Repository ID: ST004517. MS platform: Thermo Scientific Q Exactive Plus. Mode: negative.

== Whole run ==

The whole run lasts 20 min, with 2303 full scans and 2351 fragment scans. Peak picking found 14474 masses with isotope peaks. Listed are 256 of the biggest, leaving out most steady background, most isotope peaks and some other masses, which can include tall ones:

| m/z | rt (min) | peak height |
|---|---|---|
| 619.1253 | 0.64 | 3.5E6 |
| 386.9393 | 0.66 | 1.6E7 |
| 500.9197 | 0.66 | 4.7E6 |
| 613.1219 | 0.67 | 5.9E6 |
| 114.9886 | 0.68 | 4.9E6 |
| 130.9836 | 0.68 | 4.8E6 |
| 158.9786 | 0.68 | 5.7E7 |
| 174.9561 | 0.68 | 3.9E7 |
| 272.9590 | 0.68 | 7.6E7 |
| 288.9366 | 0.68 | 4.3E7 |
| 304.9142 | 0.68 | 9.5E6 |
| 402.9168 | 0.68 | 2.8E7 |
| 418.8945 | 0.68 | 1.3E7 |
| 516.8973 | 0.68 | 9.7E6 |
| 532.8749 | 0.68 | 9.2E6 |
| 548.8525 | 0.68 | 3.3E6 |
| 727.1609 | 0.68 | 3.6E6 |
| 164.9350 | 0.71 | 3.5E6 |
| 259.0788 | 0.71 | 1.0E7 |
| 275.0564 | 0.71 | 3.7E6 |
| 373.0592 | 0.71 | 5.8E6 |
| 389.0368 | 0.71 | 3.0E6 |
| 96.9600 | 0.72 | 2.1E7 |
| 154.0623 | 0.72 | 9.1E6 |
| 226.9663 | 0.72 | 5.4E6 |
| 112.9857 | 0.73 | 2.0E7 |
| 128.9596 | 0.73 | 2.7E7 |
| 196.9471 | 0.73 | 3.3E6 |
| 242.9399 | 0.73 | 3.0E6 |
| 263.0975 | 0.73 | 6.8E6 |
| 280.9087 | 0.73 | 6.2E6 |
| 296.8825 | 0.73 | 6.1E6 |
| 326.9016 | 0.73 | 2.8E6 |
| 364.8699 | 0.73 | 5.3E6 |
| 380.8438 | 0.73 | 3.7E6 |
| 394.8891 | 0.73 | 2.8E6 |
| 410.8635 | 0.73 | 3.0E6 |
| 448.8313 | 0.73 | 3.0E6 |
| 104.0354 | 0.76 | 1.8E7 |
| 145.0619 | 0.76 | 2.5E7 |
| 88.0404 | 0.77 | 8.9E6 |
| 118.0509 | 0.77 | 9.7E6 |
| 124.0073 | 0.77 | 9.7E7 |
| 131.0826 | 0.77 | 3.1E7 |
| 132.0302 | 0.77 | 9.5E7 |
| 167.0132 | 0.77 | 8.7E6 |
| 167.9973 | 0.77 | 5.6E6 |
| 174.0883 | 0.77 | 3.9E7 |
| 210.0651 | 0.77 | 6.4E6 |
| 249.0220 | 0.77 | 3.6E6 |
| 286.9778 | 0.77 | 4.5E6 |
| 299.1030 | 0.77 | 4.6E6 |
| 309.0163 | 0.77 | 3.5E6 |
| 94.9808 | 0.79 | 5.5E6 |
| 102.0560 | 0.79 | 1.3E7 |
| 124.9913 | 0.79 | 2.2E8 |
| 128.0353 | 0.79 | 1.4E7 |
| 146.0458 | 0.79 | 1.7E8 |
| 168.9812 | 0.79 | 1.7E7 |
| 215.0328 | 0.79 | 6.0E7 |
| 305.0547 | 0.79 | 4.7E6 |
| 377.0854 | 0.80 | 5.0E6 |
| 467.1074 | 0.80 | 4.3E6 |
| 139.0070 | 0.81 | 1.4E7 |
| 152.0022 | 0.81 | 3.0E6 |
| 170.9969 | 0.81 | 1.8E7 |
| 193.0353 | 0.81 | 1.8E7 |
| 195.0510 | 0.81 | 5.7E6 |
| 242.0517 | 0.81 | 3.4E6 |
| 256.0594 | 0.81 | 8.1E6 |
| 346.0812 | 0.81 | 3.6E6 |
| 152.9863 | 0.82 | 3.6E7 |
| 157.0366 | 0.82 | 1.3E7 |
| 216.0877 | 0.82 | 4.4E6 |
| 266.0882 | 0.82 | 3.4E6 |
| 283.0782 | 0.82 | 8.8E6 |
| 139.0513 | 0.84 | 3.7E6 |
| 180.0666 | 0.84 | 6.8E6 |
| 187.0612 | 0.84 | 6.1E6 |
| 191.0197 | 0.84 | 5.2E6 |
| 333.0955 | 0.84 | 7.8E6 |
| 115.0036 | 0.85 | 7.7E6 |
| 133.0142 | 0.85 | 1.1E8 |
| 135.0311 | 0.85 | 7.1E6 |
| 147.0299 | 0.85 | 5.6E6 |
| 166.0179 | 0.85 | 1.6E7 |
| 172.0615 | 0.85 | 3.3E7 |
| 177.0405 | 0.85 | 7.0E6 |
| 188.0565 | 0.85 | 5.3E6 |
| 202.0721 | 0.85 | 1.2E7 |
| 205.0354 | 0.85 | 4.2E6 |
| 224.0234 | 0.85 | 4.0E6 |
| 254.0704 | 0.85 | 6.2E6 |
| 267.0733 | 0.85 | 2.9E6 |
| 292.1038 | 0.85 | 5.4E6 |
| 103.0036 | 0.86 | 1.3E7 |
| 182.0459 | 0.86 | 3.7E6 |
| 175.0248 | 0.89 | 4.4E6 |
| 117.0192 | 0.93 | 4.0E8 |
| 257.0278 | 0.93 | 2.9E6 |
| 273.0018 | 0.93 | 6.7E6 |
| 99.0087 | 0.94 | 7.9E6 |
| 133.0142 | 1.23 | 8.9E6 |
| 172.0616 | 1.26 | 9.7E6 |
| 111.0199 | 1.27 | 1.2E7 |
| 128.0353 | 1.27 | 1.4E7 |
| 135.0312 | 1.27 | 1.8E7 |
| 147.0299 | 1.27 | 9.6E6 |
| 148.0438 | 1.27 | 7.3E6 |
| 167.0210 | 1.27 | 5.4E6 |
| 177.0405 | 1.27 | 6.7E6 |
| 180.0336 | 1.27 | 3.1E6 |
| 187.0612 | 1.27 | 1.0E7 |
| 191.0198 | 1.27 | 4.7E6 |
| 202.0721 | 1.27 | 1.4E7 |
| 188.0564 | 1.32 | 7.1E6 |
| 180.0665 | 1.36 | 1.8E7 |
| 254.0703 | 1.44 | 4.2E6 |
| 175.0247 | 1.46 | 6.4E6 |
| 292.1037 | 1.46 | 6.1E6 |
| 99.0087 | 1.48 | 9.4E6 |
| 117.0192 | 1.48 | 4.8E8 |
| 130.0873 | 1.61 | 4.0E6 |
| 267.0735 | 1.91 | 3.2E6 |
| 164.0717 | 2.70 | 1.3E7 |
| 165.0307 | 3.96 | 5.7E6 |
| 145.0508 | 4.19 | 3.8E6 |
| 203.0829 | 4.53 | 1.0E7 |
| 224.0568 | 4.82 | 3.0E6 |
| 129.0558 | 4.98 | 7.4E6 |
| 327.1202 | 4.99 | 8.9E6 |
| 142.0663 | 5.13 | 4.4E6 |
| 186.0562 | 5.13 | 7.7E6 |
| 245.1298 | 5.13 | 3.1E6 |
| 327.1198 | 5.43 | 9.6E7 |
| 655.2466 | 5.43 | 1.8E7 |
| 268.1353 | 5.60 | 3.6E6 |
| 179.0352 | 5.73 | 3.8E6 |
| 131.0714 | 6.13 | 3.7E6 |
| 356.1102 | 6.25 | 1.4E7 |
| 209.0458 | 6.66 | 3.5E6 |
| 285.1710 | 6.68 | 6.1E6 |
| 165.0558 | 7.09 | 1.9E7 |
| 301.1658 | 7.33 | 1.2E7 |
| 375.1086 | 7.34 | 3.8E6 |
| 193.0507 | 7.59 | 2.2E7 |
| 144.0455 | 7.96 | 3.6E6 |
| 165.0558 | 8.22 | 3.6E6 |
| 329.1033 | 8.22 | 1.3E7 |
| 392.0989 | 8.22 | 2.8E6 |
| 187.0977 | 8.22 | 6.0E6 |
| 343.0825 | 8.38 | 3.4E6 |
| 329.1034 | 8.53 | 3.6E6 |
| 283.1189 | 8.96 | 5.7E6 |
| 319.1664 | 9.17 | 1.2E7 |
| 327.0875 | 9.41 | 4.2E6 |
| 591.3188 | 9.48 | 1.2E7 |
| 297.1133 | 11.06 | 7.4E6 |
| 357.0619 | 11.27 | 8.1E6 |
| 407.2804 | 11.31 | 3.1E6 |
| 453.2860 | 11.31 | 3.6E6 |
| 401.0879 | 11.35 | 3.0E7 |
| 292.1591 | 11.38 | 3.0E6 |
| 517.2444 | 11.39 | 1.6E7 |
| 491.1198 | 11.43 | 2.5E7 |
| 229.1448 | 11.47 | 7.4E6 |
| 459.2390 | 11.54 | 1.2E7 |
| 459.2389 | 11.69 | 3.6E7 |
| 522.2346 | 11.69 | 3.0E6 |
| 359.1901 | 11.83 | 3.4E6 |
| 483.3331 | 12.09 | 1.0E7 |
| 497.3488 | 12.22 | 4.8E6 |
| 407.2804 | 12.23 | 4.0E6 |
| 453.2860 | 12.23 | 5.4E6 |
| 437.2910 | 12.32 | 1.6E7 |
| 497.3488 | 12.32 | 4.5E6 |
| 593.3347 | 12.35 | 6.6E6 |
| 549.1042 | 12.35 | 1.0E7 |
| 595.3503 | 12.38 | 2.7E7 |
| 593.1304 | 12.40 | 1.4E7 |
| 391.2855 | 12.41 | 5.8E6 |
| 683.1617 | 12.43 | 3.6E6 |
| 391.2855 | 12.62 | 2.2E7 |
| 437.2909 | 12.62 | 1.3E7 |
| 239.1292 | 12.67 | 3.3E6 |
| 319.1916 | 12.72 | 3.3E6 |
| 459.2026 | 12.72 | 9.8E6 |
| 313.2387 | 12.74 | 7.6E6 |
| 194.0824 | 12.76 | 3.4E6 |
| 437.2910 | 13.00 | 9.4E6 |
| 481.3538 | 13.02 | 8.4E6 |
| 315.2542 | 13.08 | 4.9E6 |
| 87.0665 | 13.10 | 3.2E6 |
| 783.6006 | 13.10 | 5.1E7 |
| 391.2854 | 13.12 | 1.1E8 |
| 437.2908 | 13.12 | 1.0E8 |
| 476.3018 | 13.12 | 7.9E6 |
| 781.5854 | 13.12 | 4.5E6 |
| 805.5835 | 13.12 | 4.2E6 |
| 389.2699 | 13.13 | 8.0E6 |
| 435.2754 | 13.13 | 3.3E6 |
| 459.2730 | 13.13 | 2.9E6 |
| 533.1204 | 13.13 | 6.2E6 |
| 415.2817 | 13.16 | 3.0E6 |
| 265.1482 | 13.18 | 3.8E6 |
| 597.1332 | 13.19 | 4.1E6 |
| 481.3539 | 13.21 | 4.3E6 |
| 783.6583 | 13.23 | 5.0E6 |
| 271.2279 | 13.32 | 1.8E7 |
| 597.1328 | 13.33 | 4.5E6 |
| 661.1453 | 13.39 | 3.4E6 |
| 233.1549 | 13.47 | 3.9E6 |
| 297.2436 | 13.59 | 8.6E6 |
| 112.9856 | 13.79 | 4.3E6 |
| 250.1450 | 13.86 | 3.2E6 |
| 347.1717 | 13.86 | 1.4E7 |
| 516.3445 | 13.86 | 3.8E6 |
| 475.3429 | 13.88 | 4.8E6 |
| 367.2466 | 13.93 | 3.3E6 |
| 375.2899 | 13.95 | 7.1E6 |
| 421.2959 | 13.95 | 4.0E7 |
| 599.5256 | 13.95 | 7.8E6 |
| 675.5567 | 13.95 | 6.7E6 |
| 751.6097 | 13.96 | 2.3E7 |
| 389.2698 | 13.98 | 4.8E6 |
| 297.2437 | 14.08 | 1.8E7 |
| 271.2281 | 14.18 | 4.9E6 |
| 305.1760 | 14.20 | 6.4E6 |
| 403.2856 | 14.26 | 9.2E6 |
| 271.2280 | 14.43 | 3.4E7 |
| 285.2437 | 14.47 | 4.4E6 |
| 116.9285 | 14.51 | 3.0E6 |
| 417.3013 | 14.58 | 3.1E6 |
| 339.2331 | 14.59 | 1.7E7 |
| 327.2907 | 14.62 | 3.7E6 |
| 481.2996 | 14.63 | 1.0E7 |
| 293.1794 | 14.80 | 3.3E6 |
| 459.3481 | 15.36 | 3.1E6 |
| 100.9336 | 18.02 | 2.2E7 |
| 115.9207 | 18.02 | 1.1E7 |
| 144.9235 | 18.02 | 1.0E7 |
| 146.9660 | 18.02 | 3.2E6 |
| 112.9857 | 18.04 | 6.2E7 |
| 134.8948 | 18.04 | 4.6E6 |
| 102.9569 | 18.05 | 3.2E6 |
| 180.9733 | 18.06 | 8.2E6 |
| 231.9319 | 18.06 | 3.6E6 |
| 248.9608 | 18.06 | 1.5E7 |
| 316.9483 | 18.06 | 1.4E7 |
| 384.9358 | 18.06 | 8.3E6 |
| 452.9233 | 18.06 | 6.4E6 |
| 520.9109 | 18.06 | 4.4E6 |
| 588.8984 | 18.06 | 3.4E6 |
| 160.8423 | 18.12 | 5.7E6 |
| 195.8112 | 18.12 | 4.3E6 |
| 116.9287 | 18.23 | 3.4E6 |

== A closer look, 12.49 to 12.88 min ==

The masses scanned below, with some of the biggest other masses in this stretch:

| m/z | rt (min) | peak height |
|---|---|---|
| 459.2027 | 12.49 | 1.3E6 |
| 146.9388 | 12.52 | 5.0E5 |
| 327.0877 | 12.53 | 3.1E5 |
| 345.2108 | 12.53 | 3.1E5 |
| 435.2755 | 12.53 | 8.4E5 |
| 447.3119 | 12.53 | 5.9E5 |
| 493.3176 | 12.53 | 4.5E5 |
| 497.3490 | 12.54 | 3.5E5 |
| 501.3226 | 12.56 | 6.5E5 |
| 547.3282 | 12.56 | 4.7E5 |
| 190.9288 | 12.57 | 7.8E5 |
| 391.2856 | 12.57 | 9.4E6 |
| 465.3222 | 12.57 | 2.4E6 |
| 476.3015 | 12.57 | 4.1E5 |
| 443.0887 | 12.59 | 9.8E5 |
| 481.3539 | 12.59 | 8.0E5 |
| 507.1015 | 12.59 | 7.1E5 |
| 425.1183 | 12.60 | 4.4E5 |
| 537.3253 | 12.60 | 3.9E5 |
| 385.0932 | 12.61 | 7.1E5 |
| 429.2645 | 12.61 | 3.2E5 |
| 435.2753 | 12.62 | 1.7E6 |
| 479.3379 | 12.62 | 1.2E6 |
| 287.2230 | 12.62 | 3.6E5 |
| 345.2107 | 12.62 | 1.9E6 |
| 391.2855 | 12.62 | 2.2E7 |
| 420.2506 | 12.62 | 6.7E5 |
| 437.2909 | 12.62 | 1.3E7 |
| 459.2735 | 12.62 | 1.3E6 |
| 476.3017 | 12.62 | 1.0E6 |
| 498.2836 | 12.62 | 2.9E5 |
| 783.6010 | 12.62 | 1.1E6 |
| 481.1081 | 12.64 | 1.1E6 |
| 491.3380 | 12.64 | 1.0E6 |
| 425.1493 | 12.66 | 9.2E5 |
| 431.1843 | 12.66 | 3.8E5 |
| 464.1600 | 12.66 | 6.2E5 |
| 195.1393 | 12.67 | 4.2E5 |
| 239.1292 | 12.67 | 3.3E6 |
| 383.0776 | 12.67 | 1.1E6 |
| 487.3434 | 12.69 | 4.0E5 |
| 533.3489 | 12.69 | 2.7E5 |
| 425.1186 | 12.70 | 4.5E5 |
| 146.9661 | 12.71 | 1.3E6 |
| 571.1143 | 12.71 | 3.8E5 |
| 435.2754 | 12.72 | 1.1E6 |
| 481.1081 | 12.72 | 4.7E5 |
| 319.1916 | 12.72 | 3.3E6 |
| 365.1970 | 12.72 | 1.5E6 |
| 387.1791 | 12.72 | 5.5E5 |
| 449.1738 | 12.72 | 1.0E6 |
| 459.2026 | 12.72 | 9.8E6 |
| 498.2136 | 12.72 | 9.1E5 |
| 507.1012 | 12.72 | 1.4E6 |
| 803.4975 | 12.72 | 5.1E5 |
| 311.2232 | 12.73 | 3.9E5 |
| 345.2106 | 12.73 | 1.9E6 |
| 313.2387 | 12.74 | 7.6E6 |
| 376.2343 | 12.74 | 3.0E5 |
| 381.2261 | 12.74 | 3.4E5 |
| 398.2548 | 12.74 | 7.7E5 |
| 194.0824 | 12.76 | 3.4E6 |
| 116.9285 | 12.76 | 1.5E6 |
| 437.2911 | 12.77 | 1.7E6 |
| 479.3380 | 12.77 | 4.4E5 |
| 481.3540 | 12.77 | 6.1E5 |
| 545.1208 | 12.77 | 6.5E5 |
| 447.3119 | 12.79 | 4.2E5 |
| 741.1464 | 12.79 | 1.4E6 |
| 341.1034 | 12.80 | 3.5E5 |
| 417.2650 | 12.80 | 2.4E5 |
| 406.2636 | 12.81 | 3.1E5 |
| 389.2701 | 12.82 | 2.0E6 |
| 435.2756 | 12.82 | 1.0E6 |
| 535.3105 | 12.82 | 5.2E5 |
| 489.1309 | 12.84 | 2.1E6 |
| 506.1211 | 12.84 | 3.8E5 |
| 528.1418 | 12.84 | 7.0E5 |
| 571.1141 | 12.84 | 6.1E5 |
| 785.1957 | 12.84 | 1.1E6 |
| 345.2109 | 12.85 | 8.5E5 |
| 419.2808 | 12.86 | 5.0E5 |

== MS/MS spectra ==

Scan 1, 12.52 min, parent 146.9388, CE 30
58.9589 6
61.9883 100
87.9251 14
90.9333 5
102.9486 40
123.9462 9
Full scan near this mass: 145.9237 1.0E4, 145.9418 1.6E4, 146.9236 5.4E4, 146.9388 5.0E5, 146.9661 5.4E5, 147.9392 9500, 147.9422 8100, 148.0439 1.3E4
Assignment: Likely inorganic or metal-containing ion. This scan alone may not settle the call. (p = 0.78) The spectrum may be mixed.

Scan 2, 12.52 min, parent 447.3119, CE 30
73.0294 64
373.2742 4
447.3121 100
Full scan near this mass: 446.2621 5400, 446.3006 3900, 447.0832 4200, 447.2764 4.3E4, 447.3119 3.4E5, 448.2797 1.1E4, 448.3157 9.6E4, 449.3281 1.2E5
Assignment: Likely formula C27H44O5 ([M-H]-, ion C27H43O5-). (p = 0.98).
Assigned peaks:
  447.3121 C27H43O5- (precursor)
  373.2742 C24H37O3-
  73.0294 C3H5O2-
Candidates for C27H44O5 [M-H]-, with the chance of each:
  CC(CCC(O)C(C)C(=O)O)C1CCC2C3C(O)C=C4CC(O)CCC4(C)C3CCC12C: 0.13
  CCC(=O)OC1CCC2(C)C(C1)CC(O)C1C2CCC2(C)C(C(C)CCC(=O)O)CCC12 (in silico): 0.06
  something else: 0.81

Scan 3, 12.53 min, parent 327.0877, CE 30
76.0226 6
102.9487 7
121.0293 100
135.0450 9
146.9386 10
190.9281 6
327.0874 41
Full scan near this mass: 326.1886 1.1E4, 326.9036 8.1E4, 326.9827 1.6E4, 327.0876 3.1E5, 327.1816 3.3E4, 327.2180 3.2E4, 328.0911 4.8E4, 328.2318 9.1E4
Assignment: Ion formula C18H15O6-; adduct and structure open. May be an in-source fragment. (p = 0.98).
Assigned peaks:
  327.0874 C18H15O6- (precursor)
  135.0450 C8H7O2-
  121.0293 C7H5O2-

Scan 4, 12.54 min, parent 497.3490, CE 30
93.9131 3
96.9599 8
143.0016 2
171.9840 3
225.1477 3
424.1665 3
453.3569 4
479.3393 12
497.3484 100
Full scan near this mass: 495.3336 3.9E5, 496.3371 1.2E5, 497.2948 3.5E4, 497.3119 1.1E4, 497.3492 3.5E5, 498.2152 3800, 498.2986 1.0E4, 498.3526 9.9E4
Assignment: Ion formula probably C28H49O7-.

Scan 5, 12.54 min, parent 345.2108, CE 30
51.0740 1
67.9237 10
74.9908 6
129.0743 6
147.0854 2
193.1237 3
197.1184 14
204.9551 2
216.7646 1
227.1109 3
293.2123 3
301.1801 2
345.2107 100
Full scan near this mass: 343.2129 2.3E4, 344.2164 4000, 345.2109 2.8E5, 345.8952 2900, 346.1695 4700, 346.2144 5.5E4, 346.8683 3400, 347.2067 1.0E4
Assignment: Likely formula C18H34O4S ([M-H]-, ion C18H33O4S-). (p = 0.94). Class: Fatty Acyls.
Assigned peaks:
  345.2107 C18H33O4S- (precursor)
  293.2123 C18H29O3-
  227.1109 C12H19O2S-
  197.1184 C11H17O3-
  193.1237 C12H17O2-
  147.0854 C7H15OS-
  129.0743 C7H13S-
  74.9908 C2H3OS-
Candidates for C18H34O4S [M-H]-, with the chance of each:
  CCCCCC(O)C(S)C(O)C=CCCCCCCCC(=O)O (in silico): 0.14
  something else: 0.86

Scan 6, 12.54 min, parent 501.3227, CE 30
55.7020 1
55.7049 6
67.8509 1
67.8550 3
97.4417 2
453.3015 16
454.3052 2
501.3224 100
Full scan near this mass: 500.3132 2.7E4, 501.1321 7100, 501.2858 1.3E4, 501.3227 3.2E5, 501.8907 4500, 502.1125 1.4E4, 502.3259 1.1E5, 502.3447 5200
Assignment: Likely formula C30H46O6 ([M-H]-, ion C30H45O6-). (p = 0.98).
Assigned peaks:
  501.3224 C30H45O6- (precursor)
  453.3015 C29H41O4-

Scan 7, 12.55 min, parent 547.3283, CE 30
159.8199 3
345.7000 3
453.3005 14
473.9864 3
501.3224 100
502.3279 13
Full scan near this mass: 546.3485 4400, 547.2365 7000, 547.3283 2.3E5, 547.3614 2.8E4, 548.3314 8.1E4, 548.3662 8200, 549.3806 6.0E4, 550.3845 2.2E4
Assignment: Comes out with scan 6, and together they fit one molecule, C30H46O6, as [M-H]- there and [M+HCOO]- here. The ion is then C31H47O8-.
Assigned peaks:
  501.3224 C30H45O6-
  453.3005 C29H41O4-

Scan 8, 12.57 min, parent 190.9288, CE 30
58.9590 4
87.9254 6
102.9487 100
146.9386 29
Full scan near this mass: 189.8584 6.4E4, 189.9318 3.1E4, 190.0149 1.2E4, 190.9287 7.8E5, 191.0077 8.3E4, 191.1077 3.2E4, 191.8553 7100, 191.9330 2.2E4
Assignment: Likely inorganic or metal-containing ion. (p = 0.80)

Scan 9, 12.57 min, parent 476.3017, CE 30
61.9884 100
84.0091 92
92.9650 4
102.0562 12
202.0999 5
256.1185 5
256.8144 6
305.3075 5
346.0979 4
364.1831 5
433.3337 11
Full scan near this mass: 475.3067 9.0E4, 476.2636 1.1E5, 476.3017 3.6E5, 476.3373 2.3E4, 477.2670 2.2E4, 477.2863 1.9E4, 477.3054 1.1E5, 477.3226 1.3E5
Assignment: Ion formula probably C27H42NO6-. This ion alone may not settle the call. (p = 0.62).
Assigned peaks:
  256.1185 C12H18NO5-
  102.0562 C4H8NO2-
  84.0091 C3H2NO2-

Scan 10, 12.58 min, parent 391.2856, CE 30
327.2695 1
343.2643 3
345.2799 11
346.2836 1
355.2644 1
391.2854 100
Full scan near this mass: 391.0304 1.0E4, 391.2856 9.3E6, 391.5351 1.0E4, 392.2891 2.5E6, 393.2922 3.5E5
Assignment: Ion formula C24H39O4-; adduct and structure open. (p = 1.00).
Assigned peaks:
  391.2854 C24H39O4- (precursor)
  355.2644 C24H35O2-
  345.2799 C23H37O2-
  343.2643 C23H35O2-
  327.2695 C23H35O-

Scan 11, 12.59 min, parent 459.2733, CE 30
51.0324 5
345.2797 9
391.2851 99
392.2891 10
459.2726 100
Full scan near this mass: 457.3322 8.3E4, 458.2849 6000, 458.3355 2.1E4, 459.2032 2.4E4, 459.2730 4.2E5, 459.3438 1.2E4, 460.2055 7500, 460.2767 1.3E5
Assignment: Ion formula C25H40NaO6-; adduct and structure open. This ion alone may not settle the call. (p = 0.98).
Assigned peaks:
  459.2726 C25H40NaO6- (precursor)
  391.2851 C24H39O4-
  345.2797 C23H37O2-

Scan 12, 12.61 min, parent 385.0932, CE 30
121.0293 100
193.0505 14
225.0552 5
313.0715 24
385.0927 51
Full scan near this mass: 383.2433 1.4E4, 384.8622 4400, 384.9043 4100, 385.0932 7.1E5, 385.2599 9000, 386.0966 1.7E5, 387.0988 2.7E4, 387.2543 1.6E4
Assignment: Likely formula C20H18O8 ([M-H]-, ion C20H17O8-). (p = 0.89).
Assigned peaks:
  385.0927 C20H17O8- (precursor)
  313.0715 C17H13O6-
  225.0552 C14H9O3-
  193.0505 C10H9O4-
  121.0293 C7H5O2-

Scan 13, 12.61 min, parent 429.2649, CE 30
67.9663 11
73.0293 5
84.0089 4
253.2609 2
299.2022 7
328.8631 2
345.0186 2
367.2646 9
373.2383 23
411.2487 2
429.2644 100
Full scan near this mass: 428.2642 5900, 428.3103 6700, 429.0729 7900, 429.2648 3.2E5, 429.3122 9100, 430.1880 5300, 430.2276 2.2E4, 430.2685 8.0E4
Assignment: Likely formula C26H38O5 ([M-H]-, ion C26H37O5-). (p = 0.81).
Assigned peaks:
  429.2644 C26H37O5- (precursor)
  373.2383 C23H33O4-
  367.2646 C25H35O2-
  299.2022 C20H27O2-
  73.0293 C3H5O2-

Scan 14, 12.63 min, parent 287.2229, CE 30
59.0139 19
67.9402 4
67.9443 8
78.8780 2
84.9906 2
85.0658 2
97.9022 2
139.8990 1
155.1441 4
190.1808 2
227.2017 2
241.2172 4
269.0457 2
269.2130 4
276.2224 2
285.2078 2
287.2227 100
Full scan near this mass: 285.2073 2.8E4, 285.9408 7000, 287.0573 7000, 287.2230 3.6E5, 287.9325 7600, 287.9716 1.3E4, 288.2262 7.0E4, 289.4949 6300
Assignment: Ion formula C16H31O4-; adduct and structure open. (p = 0.99).
Assigned peaks:
  287.2227 C16H31O4- (precursor)
  241.2172 C15H29O2-
  227.2017 C14H27O2-
  155.1441 C10H19O-
  85.0658 C5H9O-
  59.0139 C2H3O2-

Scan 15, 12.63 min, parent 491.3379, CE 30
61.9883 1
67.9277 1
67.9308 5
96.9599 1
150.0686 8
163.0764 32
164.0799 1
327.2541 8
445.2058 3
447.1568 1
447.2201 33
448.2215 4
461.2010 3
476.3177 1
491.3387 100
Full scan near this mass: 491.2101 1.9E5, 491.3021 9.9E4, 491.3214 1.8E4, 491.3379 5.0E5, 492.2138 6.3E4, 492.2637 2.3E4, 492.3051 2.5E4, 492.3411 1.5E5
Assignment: Ion formula probably C29H47O6-. (p = 0.56).
Assigned peaks:
  491.3387 C29H47O6- (precursor)
  327.2541 C19H35O4-
  163.0764 C10H11O2-
  150.0686 C9H10O2-•

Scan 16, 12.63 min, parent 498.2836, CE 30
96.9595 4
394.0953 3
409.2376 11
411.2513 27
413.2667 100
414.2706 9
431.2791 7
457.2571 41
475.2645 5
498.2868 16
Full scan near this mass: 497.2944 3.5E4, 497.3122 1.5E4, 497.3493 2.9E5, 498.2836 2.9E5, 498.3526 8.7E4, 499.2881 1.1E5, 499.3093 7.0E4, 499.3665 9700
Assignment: Ion formula probably C22H45NO9P-. (p = 0.71).
Assigned peaks:
  498.2868 C22H45NO9P- (precursor)
  457.2571 C20H42O9P-
  413.2667 C19H42O7P-
  411.2513 C19H40O7P-
  409.2376 C22H36NO4P-•
Candidates for C22H46NO9P [M-H]-, with the chance of each:
  1-(2-methoxy-pentadecanyl)-glycero-3-phosphoserine, CCCCCCCCCCCCCC(COCC(O)COP(=O)(O)OCC(N)C(=O)O)OC: 0.06
  COC(CCCCCCCCCCC(C)C)COCC(O)COP(=O)(O)OCC(N)C(=O)O: 0.04
  something else: 0.90

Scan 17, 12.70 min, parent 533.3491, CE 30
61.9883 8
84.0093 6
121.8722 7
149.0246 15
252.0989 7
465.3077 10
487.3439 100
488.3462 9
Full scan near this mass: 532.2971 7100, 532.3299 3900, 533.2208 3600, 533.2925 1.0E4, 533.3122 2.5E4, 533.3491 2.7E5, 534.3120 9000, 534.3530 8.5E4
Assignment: Ion formula C31H49O7-; adduct and structure open. (p = 0.99). Class: Prenol lipids.
Assigned peaks:
  487.3439 C30H47O5-
  149.0246 C8H5O3-

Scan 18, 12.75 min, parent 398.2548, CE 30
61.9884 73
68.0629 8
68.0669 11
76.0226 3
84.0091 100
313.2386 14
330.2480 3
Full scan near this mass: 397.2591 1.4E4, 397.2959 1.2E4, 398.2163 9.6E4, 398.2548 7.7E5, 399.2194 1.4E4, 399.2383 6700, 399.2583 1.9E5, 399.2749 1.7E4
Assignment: Candidate ion formulas, none certain: C21H36NO6- 0.87. Under C21H36NO6-: fragments: 313.2386 C18H33O4-, 84.0091 C3H2NO2-.

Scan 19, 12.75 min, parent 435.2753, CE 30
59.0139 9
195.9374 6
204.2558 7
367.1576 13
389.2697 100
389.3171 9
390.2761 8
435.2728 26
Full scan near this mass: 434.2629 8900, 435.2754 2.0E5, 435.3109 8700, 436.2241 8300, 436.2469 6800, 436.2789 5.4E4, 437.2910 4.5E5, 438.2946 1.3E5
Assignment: Ion formula C25H39O6-; adduct and structure open. (p = 1.00).
Assigned peaks:
  435.2728 C25H39O6- (precursor)
  389.2697 C24H37O4-
  59.0139 C2H3O2-

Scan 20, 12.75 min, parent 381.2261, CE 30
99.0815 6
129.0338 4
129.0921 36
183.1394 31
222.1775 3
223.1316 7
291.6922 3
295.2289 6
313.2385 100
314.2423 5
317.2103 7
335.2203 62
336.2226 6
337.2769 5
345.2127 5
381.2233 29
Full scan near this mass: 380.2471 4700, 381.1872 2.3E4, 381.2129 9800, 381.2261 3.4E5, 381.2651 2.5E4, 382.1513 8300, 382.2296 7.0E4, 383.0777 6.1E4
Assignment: Ion formula probably C19H34NaO6-. This ion alone may not settle the call. (p = 0.87).
Assigned peaks:
  381.2233 C19H34NaO6- (precursor)
  335.2203 C18H32NaO4-
  317.2103 C18H30NaO3-
  313.2385 C18H33O4-
  223.1316 C11H20NaO3-
  183.1394 C11H19O2-
  129.0921 C7H13O2-
  129.0338 C9H5O-
  99.0815 C6H11O-

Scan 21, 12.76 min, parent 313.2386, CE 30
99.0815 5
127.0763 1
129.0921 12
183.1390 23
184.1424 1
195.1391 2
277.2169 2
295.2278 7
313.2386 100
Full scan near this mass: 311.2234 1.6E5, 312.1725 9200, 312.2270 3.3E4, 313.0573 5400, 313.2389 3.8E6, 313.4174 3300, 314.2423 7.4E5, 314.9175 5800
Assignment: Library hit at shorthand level: FA 18:1;O2 | C18H34O4 | [M-H]-.
Assigned peaks:
  313.2386 C18H33O4- (precursor)
  295.2278 C18H31O3-
  277.2169 C18H29O2-
  195.1391 C12H19O2-
  183.1390 C11H19O2-
  129.0921 C7H13O2-
  127.0763 C7H11O2-
  99.0815 C6H11O-

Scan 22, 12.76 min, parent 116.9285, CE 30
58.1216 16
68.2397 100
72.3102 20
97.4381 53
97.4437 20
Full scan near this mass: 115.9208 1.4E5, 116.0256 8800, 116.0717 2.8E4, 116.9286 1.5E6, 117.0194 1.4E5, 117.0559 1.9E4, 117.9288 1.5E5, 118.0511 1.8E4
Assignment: Likely inorganic or metal-containing ion. This scan alone may not settle the call. (p = 0.78)

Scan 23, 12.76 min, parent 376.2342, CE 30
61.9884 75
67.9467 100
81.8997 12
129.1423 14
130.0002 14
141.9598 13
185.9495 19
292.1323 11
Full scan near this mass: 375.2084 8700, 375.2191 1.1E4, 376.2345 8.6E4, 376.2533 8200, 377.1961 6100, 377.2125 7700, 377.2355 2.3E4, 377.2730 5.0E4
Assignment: Elutes with scan 21, and together they fit one molecule, C18H34O4, as [M-H]- there and [M+NO3]- here. So this ion is probably C18H34NO7-.

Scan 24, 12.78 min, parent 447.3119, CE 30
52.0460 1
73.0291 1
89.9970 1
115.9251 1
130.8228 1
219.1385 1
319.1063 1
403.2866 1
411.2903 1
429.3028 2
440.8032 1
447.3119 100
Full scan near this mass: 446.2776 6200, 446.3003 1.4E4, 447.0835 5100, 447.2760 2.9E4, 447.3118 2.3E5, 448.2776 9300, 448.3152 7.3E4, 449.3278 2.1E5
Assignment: Ion formula C27H43O5-; adduct and structure open.

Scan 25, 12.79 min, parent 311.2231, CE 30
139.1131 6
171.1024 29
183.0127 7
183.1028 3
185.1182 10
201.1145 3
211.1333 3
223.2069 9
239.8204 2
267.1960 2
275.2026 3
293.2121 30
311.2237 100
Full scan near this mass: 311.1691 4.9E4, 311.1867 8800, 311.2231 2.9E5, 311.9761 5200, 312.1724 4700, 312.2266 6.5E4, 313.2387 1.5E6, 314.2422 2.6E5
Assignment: Likely formula C18H32O4 ([M-H]-, ion C18H31O4-). (p = 0.96).
Assigned peaks:
  311.2237 C18H31O4- (precursor)
  293.2121 C18H29O3-
  267.1960 C16H27O3-
  223.2069 C15H27O-
  211.1333 C12H19O3-
  185.1182 C10H17O3-
  183.1028 C10H15O3-
  171.1024 C9H15O3-
  139.1131 C9H15O-
Candidates for C18H32O4 [M-H]-, with the chance of each:
  CCCCCC1OC1CC1OC1CCCCCCCC(=O)O: 0.18
  something else: 0.82

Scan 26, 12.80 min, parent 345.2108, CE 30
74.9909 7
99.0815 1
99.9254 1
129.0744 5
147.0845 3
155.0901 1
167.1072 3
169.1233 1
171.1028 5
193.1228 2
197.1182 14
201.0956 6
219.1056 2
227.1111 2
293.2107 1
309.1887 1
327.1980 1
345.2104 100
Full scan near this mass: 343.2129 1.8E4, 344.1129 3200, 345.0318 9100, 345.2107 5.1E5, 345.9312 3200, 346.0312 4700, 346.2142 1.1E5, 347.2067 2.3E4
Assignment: Likely formula C18H34O4S ([M-H]-, ion C18H33O4S-). (p = 0.98).
Assigned peaks:
  345.2104 C18H33O4S- (precursor)
  309.1887 C18H29O2S-
  227.1111 C12H19O2S-
  219.1056 C10H19O3S-
  201.0956 C10H17O2S-
  197.1182 C11H17O3-
  193.1228 C12H17O2-
  171.1028 C9H15O3-
  169.1233 C10H17O2-
  167.1072 C10H15O2-
  155.0901 C9H15S-
  147.0845 C7H15OS-
  129.0744 C7H13S-
  99.0815 C6H11O-
  74.9909 C2H3OS-

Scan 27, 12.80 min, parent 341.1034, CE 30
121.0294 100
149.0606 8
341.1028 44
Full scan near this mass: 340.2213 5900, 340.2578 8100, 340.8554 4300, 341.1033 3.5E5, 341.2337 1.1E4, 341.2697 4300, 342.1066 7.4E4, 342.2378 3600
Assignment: Likely formula C19H18O6 ([M-H]-, ion C19H17O6-). (p = 0.85).
Assigned peaks:
  341.1028 C19H17O6- (precursor)
  149.0606 C9H9O2-
  121.0294 C7H5O2-

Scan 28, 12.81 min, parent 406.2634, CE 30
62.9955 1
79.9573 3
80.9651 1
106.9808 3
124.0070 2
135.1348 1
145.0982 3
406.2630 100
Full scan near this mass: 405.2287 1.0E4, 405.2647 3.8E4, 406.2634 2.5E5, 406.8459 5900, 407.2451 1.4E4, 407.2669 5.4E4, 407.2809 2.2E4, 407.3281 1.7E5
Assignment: Likely formula C20H41NO5S ([M-H]-, ion C20H40NO5S-). (p = 0.98).
Assigned peaks:
  406.2630 C20H40NO5S- (precursor)
  124.0070 C2H6NO3S-
  106.9808 C2H3O3S-
  80.9651 HO3S-
Candidates for C20H41NO5S [M-H]-, with the chance of each:
  CCCCCCC(O)CCCCCCCCCCC(=O)NCCS(=O)(=O)O (in silico): 0.05
  CCCCCCCCC(O)CCCCCCCCC(=O)NCCS(=O)(=O)O (in silico): 0.03
  CCCCCCCCCC(O)CCCCCCCC(=O)NCCS(=O)(=O)O (in silico): 0.03
  something else: 0.89

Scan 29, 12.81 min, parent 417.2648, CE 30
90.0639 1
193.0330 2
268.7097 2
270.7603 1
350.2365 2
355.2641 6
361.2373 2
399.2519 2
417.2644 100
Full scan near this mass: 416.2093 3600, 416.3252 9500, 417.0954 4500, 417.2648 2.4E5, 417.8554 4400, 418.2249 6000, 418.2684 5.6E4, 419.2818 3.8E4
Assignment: Ion formula C25H37O5-; adduct and structure open.

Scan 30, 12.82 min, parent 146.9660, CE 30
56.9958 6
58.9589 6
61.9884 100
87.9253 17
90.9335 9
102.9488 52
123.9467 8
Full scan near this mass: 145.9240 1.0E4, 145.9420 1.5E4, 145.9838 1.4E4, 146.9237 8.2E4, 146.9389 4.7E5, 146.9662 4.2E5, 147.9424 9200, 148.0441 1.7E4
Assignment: Likely inorganic or metal-containing ion. (p = 0.80) The spectrum may be mixed.

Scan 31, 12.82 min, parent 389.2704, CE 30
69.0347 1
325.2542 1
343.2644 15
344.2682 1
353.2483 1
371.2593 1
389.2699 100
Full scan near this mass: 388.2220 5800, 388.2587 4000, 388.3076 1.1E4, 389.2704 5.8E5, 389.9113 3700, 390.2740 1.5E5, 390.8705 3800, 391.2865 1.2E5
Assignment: Ion formula C24H37O4-; adduct and structure open. (p = 1.00).
Assigned peaks:
  389.2699 C24H37O4- (precursor)
  371.2593 C24H35O3-
  353.2483 C24H33O2-
  343.2644 C23H35O2-

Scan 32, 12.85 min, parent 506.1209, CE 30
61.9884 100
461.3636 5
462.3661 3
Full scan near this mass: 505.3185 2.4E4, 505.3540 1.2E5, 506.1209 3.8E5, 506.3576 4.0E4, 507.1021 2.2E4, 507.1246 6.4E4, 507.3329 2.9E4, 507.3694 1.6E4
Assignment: Candidate ion formulas, none certain: C25H20N3O9- 0.52.

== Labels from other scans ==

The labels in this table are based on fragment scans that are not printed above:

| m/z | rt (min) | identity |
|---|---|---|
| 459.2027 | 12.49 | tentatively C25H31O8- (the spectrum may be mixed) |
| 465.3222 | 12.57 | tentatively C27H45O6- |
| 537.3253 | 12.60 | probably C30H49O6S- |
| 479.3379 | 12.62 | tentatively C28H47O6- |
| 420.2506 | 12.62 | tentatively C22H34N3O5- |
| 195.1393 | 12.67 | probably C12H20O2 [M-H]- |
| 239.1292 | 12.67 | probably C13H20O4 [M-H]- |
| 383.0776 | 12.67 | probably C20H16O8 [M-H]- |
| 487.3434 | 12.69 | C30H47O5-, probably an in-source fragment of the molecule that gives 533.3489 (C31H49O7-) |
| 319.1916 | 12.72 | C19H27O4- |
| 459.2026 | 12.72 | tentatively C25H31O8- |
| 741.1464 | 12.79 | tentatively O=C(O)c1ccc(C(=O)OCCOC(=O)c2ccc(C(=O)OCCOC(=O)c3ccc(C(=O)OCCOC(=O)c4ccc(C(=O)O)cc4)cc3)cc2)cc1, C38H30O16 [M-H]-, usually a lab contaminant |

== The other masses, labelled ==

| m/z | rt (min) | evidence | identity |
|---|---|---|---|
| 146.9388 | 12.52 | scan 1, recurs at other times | probably an inorganic or metal-containing ion (perhaps background, or a peak's tail) |
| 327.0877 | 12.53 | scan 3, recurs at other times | C18H15O6- (perhaps background, or a peak's tail) |
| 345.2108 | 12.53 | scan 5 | probably C18H34O4S [M-H]- |
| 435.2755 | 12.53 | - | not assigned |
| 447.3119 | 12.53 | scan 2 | probably C27H44O5 [M-H]- |
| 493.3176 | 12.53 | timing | probably [M+HCOO]- of the molecule that gives 447.3119 (C27H44O5) |
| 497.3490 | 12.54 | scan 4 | tentatively C28H49O7- |
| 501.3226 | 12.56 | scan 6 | probably C30H46O6 [M-H]- |
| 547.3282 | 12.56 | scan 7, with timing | probably [M+HCOO]- of the molecule that gives 501.3226 (C30H46O6) |
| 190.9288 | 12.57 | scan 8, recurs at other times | probably an inorganic or metal-containing ion (perhaps background, or a peak's tail) |
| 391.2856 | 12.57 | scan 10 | C24H39O4- |
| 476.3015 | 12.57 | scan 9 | tentatively C27H42NO6- |
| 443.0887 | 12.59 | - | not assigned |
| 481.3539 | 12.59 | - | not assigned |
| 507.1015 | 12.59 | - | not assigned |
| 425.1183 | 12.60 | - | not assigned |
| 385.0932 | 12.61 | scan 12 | probably C20H18O8 [M-H]- |
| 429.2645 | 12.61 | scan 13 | probably C26H38O5 [M-H]- |
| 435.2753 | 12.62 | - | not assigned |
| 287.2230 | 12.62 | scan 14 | C16H31O4- |
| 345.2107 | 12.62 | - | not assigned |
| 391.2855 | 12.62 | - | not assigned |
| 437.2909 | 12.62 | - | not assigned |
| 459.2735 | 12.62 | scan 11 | probably C25H40NaO6- |
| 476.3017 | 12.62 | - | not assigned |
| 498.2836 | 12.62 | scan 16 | tentatively C22H45NO9P- |
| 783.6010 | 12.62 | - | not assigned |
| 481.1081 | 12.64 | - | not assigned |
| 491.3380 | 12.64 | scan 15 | tentatively C29H47O6- |
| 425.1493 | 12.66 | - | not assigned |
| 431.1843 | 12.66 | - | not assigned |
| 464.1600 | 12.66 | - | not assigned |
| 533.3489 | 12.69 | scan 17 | C31H49O7- |
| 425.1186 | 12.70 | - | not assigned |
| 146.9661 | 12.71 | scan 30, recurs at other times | probably an inorganic or metal-containing ion (perhaps background, or a peak's tail) |
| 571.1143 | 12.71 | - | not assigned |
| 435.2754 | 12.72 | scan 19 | C25H39O6- |
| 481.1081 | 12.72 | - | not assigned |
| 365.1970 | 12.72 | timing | probably [M+HCOO]- of the molecule that gives 319.1916 (C19H28O4) |
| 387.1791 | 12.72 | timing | probably [M-H+HCOONa]- of the molecule that gives 319.1916 (C19H28O4) |
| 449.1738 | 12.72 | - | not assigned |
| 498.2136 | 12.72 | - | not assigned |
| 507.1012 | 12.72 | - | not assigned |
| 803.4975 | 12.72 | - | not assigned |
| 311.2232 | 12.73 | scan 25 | probably C18H32O4 [M-H]- |
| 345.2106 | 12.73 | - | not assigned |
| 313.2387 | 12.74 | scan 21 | putatively FA 18:1;O2, C18H34O4 [M-H]- |
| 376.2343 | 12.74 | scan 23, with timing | probably [M+NO3]- of the molecule that gives 313.2387 (putatively FA 18:1;O2) |
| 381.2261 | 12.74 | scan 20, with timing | probably [M-H+HCOONa]- of the molecule that gives 313.2387 (putatively FA 18:1;O2) |
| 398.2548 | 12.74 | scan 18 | not assigned |
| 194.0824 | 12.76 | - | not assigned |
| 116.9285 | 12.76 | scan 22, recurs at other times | probably an inorganic or metal-containing ion (perhaps background, or a peak's tail) |
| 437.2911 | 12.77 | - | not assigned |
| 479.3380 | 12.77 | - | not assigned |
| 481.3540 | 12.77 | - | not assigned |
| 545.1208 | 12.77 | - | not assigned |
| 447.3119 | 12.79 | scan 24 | probably C27H43O5- |
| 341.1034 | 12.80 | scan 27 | probably C19H18O6 [M-H]- |
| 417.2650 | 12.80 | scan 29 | probably C25H37O5- |
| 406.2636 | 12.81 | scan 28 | probably C20H41NO5S [M-H]- |
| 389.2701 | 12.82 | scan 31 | C24H37O4- |
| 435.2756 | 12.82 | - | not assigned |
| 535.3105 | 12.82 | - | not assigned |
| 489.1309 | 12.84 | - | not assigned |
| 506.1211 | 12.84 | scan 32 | not assigned |
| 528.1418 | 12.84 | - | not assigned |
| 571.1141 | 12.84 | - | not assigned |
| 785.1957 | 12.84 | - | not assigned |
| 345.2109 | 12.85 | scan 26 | probably C18H34O4S [M-H]- |
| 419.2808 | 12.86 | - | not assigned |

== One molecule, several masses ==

- At 12.53 min, 2 masses probably come from one molecule, C27H44O5: 447.3119 [M-H]- and 493.3176 [M+HCOO]-.
- At 12.56 min, 2 masses probably come from one molecule, C30H46O6: 501.3226 [M-H]- and 547.3282 [M+HCOO]-.
- At 12.72 min, 3 masses probably come from one molecule, C19H28O4: 319.1916 [M-H]-, 365.1970 [M+HCOO]- and 387.1791 [M-H+HCOONa]-.
- At 12.74 min, 3 masses probably come from one molecule, putatively FA 18:1;O2 (C18H34O4): 313.2387 [M-H]-, 376.2343 [M+NO3]- and 381.2261 [M-H+HCOONa]-.